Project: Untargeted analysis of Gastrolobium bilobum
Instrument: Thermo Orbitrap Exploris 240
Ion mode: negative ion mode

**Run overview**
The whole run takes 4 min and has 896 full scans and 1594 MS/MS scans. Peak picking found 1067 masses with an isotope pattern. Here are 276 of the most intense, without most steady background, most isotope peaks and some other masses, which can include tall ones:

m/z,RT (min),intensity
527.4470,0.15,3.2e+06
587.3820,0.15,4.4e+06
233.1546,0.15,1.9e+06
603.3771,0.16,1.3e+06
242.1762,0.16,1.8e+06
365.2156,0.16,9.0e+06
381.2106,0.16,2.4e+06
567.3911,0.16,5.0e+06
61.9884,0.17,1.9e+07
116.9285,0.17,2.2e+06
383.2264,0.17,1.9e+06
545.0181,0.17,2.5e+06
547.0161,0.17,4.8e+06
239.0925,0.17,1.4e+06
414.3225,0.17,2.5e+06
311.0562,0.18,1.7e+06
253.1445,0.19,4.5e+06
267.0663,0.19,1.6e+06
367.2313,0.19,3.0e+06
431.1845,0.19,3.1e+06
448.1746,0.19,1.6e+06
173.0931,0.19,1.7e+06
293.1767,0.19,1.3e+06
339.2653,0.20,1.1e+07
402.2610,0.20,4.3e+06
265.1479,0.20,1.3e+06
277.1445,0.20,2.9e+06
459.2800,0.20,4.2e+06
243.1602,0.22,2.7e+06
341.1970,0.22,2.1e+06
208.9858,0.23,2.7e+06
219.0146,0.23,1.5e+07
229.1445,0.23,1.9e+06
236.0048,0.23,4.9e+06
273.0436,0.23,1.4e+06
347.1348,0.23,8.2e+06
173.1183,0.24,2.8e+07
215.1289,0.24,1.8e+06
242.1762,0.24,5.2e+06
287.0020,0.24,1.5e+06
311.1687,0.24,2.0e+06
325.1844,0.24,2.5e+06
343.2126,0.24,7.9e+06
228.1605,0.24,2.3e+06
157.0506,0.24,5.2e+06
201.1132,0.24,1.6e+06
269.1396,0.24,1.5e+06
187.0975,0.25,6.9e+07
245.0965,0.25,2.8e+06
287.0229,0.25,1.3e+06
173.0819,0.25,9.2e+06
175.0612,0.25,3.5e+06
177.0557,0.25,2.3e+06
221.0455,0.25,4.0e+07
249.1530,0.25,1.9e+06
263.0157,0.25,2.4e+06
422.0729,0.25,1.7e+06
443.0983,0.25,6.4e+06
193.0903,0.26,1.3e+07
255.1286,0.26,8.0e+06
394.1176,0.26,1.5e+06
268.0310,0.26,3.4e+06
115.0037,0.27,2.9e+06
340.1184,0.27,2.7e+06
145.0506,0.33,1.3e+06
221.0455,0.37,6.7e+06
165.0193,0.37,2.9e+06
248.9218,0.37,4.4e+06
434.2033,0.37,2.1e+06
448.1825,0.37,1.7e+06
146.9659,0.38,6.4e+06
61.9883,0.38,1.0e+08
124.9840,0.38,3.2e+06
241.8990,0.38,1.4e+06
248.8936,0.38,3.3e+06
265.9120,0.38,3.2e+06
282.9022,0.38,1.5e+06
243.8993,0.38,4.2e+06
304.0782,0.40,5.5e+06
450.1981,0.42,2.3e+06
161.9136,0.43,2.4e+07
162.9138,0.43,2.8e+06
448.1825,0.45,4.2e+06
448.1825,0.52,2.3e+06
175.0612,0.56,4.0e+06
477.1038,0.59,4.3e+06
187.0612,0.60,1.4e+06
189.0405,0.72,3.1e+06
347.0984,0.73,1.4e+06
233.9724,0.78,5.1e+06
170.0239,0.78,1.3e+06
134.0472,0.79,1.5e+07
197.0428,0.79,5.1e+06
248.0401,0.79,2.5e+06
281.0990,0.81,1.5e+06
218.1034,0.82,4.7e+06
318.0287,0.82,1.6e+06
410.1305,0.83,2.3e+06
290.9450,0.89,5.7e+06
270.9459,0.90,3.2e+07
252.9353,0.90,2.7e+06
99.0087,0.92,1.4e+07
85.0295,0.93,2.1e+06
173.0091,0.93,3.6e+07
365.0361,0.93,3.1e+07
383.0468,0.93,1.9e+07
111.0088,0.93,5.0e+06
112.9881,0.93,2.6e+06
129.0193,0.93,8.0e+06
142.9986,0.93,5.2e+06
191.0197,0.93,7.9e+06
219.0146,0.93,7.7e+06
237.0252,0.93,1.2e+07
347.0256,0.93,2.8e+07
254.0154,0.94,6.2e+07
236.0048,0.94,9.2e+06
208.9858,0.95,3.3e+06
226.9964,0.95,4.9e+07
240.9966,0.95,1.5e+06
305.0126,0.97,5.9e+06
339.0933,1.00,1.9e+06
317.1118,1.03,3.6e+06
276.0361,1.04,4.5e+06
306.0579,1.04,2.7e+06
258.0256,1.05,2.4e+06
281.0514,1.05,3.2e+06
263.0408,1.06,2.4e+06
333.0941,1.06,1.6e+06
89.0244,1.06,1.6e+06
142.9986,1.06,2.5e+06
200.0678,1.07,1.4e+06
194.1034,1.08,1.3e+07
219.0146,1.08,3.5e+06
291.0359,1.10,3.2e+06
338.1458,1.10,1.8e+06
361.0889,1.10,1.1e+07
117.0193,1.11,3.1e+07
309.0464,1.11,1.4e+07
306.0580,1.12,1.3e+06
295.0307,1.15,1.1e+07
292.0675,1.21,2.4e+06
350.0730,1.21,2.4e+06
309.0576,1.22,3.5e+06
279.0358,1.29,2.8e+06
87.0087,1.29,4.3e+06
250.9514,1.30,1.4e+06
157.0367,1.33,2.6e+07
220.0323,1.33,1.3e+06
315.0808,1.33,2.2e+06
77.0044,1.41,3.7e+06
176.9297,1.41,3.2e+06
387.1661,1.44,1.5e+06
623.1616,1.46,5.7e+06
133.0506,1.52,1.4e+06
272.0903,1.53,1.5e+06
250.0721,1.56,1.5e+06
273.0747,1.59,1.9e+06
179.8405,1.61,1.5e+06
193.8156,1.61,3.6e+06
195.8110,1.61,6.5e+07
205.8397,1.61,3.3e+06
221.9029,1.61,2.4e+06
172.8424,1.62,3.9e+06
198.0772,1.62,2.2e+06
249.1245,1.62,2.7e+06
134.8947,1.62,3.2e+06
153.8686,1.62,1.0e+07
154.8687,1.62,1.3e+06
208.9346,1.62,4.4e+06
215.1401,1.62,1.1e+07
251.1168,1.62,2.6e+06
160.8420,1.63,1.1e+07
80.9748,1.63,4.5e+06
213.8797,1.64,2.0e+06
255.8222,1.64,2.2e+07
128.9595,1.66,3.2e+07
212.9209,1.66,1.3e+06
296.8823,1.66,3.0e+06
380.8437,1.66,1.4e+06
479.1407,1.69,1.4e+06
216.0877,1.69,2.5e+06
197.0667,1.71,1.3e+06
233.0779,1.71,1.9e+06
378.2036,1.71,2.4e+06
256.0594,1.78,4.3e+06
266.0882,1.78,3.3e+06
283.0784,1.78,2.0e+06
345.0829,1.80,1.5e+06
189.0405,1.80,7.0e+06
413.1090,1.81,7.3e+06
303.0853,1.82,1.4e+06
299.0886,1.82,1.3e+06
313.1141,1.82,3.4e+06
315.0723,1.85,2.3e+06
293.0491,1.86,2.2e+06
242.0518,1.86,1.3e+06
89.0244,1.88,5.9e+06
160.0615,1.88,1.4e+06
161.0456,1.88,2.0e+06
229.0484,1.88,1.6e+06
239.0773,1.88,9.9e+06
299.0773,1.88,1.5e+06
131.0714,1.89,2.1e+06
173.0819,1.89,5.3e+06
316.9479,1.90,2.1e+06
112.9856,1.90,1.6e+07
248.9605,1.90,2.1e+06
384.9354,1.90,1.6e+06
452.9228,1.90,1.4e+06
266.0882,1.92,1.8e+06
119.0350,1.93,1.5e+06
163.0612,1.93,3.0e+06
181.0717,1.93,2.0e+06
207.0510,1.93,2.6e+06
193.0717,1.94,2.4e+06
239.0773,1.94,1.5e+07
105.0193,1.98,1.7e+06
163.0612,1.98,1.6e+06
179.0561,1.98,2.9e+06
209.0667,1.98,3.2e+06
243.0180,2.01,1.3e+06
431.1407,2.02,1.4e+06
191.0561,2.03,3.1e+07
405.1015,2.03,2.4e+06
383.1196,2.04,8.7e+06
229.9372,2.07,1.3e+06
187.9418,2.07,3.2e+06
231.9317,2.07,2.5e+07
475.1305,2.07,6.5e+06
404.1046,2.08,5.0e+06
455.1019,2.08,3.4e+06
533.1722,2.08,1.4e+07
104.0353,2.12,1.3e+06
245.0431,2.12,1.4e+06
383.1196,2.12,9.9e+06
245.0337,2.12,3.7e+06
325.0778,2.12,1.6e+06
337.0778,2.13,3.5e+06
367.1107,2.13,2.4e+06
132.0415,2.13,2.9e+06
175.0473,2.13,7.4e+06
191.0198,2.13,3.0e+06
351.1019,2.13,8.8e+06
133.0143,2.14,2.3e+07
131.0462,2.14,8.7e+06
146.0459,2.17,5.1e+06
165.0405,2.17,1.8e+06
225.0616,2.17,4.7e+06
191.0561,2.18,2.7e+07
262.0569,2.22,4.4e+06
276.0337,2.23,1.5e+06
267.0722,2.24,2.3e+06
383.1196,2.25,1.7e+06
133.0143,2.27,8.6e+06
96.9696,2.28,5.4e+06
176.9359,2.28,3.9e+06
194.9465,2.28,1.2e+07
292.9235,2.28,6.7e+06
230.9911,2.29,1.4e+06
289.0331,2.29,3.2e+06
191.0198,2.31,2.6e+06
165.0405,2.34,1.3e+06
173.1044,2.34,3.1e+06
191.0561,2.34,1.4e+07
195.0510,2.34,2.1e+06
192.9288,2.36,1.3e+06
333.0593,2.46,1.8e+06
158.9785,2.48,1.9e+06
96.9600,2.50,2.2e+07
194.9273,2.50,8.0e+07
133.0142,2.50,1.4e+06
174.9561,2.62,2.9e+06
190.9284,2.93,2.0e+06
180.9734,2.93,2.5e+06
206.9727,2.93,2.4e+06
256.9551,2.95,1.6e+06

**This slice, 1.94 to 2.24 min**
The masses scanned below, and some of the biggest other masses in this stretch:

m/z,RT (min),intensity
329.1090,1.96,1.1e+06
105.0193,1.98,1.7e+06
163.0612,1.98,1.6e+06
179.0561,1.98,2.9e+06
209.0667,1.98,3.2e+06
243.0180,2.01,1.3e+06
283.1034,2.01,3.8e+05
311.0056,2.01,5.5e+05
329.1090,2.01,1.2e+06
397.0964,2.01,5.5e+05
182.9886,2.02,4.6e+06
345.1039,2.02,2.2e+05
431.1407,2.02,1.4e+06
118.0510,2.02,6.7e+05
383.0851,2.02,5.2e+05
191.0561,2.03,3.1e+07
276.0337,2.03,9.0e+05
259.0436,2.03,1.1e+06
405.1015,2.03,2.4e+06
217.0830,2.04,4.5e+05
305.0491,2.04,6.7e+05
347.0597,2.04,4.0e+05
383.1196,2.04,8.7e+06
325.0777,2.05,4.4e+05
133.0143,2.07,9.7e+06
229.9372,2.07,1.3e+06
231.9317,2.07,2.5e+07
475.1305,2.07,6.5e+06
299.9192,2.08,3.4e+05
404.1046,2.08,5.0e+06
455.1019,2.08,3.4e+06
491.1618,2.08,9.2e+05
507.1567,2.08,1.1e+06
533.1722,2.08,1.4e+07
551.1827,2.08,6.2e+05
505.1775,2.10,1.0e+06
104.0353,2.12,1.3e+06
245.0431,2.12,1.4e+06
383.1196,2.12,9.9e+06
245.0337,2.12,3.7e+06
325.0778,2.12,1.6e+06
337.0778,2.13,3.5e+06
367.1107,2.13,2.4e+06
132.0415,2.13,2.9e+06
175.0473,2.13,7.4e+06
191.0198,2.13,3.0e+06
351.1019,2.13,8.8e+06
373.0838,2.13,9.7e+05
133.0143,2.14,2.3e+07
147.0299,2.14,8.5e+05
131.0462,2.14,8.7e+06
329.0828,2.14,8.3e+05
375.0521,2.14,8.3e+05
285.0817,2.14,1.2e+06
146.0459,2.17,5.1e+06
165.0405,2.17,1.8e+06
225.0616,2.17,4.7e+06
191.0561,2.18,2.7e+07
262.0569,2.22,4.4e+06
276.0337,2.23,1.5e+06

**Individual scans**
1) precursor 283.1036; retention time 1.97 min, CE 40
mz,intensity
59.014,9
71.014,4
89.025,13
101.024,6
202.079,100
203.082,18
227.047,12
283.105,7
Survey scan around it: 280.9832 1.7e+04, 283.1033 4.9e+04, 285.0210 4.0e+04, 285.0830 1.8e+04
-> Best ion formula, uncertain: C10H19O9-. Another ion of the same compound would help confirm this. Some main peaks are unassigned, so the spectrum may be mixed.

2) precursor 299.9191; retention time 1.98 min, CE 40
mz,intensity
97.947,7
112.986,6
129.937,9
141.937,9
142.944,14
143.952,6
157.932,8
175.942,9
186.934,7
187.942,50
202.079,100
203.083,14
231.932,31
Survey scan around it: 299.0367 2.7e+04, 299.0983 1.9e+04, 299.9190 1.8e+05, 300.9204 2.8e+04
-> Likely inorganic or metal-containing ion. Estimated probability 0.80.

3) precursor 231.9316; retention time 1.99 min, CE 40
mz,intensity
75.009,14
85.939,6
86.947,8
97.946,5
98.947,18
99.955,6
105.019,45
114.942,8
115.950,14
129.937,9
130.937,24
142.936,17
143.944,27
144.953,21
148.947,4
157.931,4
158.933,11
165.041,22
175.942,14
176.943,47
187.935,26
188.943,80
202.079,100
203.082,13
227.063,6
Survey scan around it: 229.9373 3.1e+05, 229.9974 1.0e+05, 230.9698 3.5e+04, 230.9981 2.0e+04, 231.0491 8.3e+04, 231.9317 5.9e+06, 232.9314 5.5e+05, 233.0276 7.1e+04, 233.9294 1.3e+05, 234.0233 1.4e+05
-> Likely inorganic or metal-containing ion. Estimated probability 0.80.

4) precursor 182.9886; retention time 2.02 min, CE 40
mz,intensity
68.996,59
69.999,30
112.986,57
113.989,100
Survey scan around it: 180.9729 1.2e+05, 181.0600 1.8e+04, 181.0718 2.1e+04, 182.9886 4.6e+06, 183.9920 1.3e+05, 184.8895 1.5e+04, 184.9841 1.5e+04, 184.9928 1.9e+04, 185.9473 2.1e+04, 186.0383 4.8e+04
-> Best ion formula, uncertain: C3HF6O2-. Some main peaks are unassigned, so the spectrum may be mixed.

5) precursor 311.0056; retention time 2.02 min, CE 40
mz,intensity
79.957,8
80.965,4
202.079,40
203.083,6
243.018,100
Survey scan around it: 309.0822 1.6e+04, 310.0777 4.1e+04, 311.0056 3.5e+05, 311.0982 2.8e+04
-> Best ion formula, uncertain: C7H12NaO10S-. Another ion of the same compound would help confirm this. Estimated probability 0.80.
Assigned peaks:
m/z 243.018 C6H11O8S- (loss of CHNaO2)
m/z 80.965 HO3S-

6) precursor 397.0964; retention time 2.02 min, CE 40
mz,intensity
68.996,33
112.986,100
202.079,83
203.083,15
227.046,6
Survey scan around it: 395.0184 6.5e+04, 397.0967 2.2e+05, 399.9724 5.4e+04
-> Appears at about the same time as scan 1, and the two masses fit one molecule, C10H20O9, as [M-H]- there and [M+CF3COO]- here. From this scan alone: Composition C12H22NaO13-; not identified further. Another ion of the same compound would help confirm this. Estimated probability 0.98.
Assigned peaks:
m/z 112.986 C2H2NaO4-
m/z 68.996 CH2NaO2-

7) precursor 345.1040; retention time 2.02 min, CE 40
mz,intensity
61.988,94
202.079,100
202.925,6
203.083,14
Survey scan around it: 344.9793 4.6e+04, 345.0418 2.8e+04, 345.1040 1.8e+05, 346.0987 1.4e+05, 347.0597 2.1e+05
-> Composition C11H21O12-; not identified further. Another ion of the same compound would help confirm this. Some main peaks are unassigned, so the spectrum may be mixed.

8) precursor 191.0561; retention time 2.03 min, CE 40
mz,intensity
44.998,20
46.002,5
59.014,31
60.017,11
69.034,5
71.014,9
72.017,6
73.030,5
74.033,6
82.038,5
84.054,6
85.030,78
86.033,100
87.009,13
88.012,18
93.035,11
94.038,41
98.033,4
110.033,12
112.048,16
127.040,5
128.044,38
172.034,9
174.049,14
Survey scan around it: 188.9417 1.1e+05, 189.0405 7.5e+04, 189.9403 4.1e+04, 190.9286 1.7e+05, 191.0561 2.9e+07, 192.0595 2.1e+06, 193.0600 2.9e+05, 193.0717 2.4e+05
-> Composition C7H11O6-; not identified further. Some main peaks are unassigned, so the spectrum may be mixed.

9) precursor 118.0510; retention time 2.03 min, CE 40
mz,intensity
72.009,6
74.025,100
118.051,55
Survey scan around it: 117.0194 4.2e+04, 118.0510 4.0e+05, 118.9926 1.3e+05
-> [M-H]- of C4H9NO3, probably threonine, CC(O)C(N)C(=O)O. Estimated probability 0.80. Class: Carboxylic acids and derivatives.
Assigned peaks:
m/z 118.051 C4H8NO3- (precursor)
m/z 74.025 C2H4NO2- glycinate
m/z 72.009 C2H2NO2- (loss of C2H6O)
Candidates for C4H9NO3 [M-H]-, with the chance of each:
threonine, CC(O)C(N)C(=O)O (80%)
1-amino-1,3-dihydroxybutan-2-one, CC(O)C(=O)C(N)O (4%)
not listed (16%)

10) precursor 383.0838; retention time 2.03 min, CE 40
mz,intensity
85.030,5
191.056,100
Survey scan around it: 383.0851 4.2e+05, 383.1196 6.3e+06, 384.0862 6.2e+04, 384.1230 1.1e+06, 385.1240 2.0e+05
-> Best ion formula, uncertain: C13H19O13-. Estimated probability 0.65. The spectrum may be mixed.
Assigned peaks:
m/z 191.056 C7H11O6-
m/z 85.030 C4H5O2-

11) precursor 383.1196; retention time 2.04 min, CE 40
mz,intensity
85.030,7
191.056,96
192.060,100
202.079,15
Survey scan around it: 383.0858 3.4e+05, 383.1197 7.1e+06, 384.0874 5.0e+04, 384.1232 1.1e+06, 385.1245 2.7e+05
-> Appears at about the same time as scan 8, and the two masses fit one molecule, C7H12O6, as [M-H]- there and [2M-H]- here. So this ion is probably C14H23O12-.

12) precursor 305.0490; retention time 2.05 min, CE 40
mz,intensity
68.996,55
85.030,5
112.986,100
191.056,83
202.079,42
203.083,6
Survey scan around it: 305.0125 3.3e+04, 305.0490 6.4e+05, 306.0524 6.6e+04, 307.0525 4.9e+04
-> Elutes with scan 8, and together they fit one molecule, C7H12O6, as [M-H]- there and [M+CF3COO]- here. So this ion is probably C9H12F3O8-.
Assigned peaks:
m/z 191.056 C7H11O6-
m/z 112.986 C2F3O2-
m/z 85.030 C4H5O2-
m/z 68.996 CF3-

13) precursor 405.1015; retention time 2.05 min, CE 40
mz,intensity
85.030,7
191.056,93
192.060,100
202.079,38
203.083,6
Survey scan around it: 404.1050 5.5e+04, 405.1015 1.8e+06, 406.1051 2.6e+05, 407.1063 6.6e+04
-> Elutes with scan 8, and together they fit one molecule, C7H12O6, as [M-H]- there and [2M+Na-2H]- here. The ion is then C14H22NaO12-.

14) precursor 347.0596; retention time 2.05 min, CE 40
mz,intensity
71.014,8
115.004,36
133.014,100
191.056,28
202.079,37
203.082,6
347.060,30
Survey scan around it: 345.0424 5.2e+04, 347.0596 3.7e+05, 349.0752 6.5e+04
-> Likely formula C11H18O11 ([M+Na-2H]-, ion C11H16NaO11-). Another ion of the same compound would help confirm this. Estimated probability 0.88.
Assigned peaks:
m/z 347.060 C11H16NaO11- (precursor)
m/z 191.056 C7H11O6-
m/z 133.014 C4H5O5-
m/z 115.004 C4H3O4-
m/z 71.014 C3H3O2-

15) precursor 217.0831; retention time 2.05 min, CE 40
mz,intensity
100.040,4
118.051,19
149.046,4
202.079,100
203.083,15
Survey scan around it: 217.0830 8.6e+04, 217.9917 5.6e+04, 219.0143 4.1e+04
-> Best ion formula, uncertain: C8H13N2O5-. Another ion of the same compound would help confirm this. Some main peaks are unassigned, so the spectrum may be mixed.

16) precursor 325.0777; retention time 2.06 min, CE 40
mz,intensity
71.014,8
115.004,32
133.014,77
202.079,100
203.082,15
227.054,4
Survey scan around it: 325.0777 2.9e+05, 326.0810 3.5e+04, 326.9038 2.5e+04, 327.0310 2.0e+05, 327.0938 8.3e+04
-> Composition C11H17O11-; not identified further. A better scan would help confirm this. Some main peaks are unassigned, so the spectrum may be mixed.

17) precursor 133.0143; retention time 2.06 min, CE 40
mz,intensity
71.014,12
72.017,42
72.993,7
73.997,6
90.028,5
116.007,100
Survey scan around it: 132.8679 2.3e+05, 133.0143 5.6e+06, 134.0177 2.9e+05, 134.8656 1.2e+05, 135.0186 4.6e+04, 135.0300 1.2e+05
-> Composition C4H5O5-; not identified further. Some main peaks are unassigned, so the spectrum may be mixed.

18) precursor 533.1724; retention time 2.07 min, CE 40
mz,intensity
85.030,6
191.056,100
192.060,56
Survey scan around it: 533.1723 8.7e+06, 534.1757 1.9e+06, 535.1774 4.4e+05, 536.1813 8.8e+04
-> Best ion formula, uncertain: C19H33O17-. Estimated probability 0.82.
Assigned peaks:
m/z 191.056 C7H11O6-
m/z 85.030 C4H5O2-

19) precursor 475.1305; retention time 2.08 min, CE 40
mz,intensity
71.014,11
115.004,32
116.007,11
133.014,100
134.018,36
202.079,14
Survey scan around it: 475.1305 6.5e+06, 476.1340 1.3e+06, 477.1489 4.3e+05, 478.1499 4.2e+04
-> Best ion formula, uncertain: C16H27O16-. Estimated probability 0.51.
Assigned peaks:
m/z 133.014 C4H5O5-
m/z 115.004 C4H3O4-
m/z 71.014 C3H3O2-

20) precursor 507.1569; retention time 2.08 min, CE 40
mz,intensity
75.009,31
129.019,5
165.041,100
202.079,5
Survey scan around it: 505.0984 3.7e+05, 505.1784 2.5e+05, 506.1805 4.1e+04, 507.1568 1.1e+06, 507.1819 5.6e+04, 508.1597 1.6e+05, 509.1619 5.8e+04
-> Candidate ion formulas, none certain: C22H29N4O6P2- 0.16.

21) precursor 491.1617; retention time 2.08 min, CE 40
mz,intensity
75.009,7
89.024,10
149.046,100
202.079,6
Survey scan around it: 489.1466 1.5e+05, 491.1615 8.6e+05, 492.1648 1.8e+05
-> Candidate ion formulas, none certain: C30H23N2O5- 0.16.

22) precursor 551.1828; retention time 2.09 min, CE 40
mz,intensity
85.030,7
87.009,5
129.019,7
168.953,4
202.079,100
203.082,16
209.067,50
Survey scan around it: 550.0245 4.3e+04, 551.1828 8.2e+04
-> Best ion formula, uncertain: C19H35O18-. Another ion of the same compound would help confirm this. Estimated probability 0.80.
Assigned peaks:
m/z 209.067 C7H13O7-
m/z 129.019 C5H5O4-
m/z 87.009 C3H3O3-
m/z 85.030 C4H5O2-

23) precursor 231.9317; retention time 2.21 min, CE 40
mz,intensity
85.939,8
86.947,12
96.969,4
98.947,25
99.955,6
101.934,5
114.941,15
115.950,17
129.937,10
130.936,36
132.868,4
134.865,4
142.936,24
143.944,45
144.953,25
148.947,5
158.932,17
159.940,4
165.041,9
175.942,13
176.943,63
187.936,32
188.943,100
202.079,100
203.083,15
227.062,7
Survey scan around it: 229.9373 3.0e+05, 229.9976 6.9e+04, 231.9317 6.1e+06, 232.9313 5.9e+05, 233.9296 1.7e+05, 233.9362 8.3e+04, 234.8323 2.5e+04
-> Likely inorganic or metal-containing ion. Estimated probability 0.80.

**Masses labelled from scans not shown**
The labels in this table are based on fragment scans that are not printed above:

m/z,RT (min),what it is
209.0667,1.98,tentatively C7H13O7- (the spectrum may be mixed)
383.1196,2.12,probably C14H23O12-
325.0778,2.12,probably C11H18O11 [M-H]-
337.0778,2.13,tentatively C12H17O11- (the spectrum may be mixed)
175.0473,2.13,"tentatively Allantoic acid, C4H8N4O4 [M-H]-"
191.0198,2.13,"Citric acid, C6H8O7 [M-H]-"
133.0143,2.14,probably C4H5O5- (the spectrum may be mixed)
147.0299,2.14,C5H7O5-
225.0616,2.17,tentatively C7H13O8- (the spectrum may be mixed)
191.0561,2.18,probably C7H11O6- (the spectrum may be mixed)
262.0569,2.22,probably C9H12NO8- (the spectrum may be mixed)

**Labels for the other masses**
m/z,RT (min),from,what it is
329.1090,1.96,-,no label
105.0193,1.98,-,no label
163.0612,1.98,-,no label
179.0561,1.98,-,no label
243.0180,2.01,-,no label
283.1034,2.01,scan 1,"tentatively C10H19O9- (the spectrum may be mixed), which with 329.1090 fits [M-H]- of C10H20O9"
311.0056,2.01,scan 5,tentatively C7H12NaO10S-
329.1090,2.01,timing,probably [M+HCOO]- of the molecule that gives 283.1034 (tentatively C10H20O9)
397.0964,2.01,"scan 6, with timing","probably C12H22NaO13-, though it may just be [M+CF3COO]- of the molecule that gives 283.1034 (tentatively C10H20O9)"
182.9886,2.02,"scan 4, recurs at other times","tentatively C3HF6O2- (the spectrum may be mixed) (perhaps background, or a peak's tail)"
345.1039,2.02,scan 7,probably C11H21O12- (the spectrum may be mixed)
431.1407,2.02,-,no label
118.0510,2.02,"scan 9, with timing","likely threonine, C4H9NO3 [M-H]-, though it may just be an in-source fragment of the molecule that gives 217.0830 (tentatively C8H13N2O5-)"
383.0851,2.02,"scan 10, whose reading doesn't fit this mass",no label
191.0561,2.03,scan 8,"probably C7H11O6- (the spectrum may be mixed), which with 259.0436, 305.0491, 383.1196 and 405.1015 fits [M-H]- of C7H12O6"
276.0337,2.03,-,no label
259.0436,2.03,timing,probably [M-H+HCOONa]- of the molecule that gives 191.0561 (C7H12O6)
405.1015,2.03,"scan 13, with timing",probably [2M+Na-2H]- of the molecule that gives 191.0561 (C7H12O6)
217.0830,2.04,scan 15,tentatively C8H13N2O5- (the spectrum may be mixed)
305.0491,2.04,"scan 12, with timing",probably [M+CF3COO]- of the molecule that gives 191.0561 (C7H12O6)
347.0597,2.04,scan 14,probably C11H18O11 [M+Na-2H]-
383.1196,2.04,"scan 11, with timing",probably [2M-H]- of the molecule that gives 191.0561 (C7H12O6)
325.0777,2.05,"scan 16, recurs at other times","probably C11H17O11- (the spectrum may be mixed) (perhaps background, or a peak's tail)"
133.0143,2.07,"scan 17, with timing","C4H5O5-, probably an in-source fragment of the molecule that gives 475.1305 (tentatively C16H27O16-)"
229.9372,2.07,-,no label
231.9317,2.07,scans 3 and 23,probably an inorganic or metal-containing ion
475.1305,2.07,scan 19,tentatively C16H27O16-
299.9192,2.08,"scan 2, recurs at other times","probably an inorganic or metal-containing ion (perhaps background, or a peak's tail)"
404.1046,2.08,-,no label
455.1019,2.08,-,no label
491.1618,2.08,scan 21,no label
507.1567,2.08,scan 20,no label
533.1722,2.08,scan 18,tentatively C19H33O17-
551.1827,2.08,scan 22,tentatively C19H35O18-
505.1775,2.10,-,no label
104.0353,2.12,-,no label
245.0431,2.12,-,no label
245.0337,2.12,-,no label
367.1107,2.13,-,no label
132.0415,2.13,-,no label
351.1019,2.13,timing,probably [2M-H]- of the molecule that gives 175.0473 (tentatively Allantoic acid)
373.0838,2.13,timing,probably [2M+Na-2H]- of the molecule that gives 175.0473 (tentatively Allantoic acid)
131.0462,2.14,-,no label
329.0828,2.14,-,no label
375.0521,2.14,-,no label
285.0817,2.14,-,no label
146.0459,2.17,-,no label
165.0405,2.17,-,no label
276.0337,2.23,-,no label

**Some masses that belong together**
- At 2.01 min, 2 masses probably come from one molecule, C10H20O9: 283.1034 [M-H]- and 329.1090 [M+HCOO]-.
- At 2.03 min, 5 masses probably come from one molecule, C7H12O6: 191.0561 [M-H]-, 259.0436 [M-H+HCOONa]-, 305.0491 [M+CF3COO]-, 383.1196 [2M-H]- and 405.1015 [2M+Na-2H]-.
- At 2.13 min, 3 masses probably come from one molecule, tentatively Allantoic acid (C4H8N4O4): 175.0473 [M-H]-, 351.1019 [2M-H]- and 373.0838 [2M+Na-2H]-.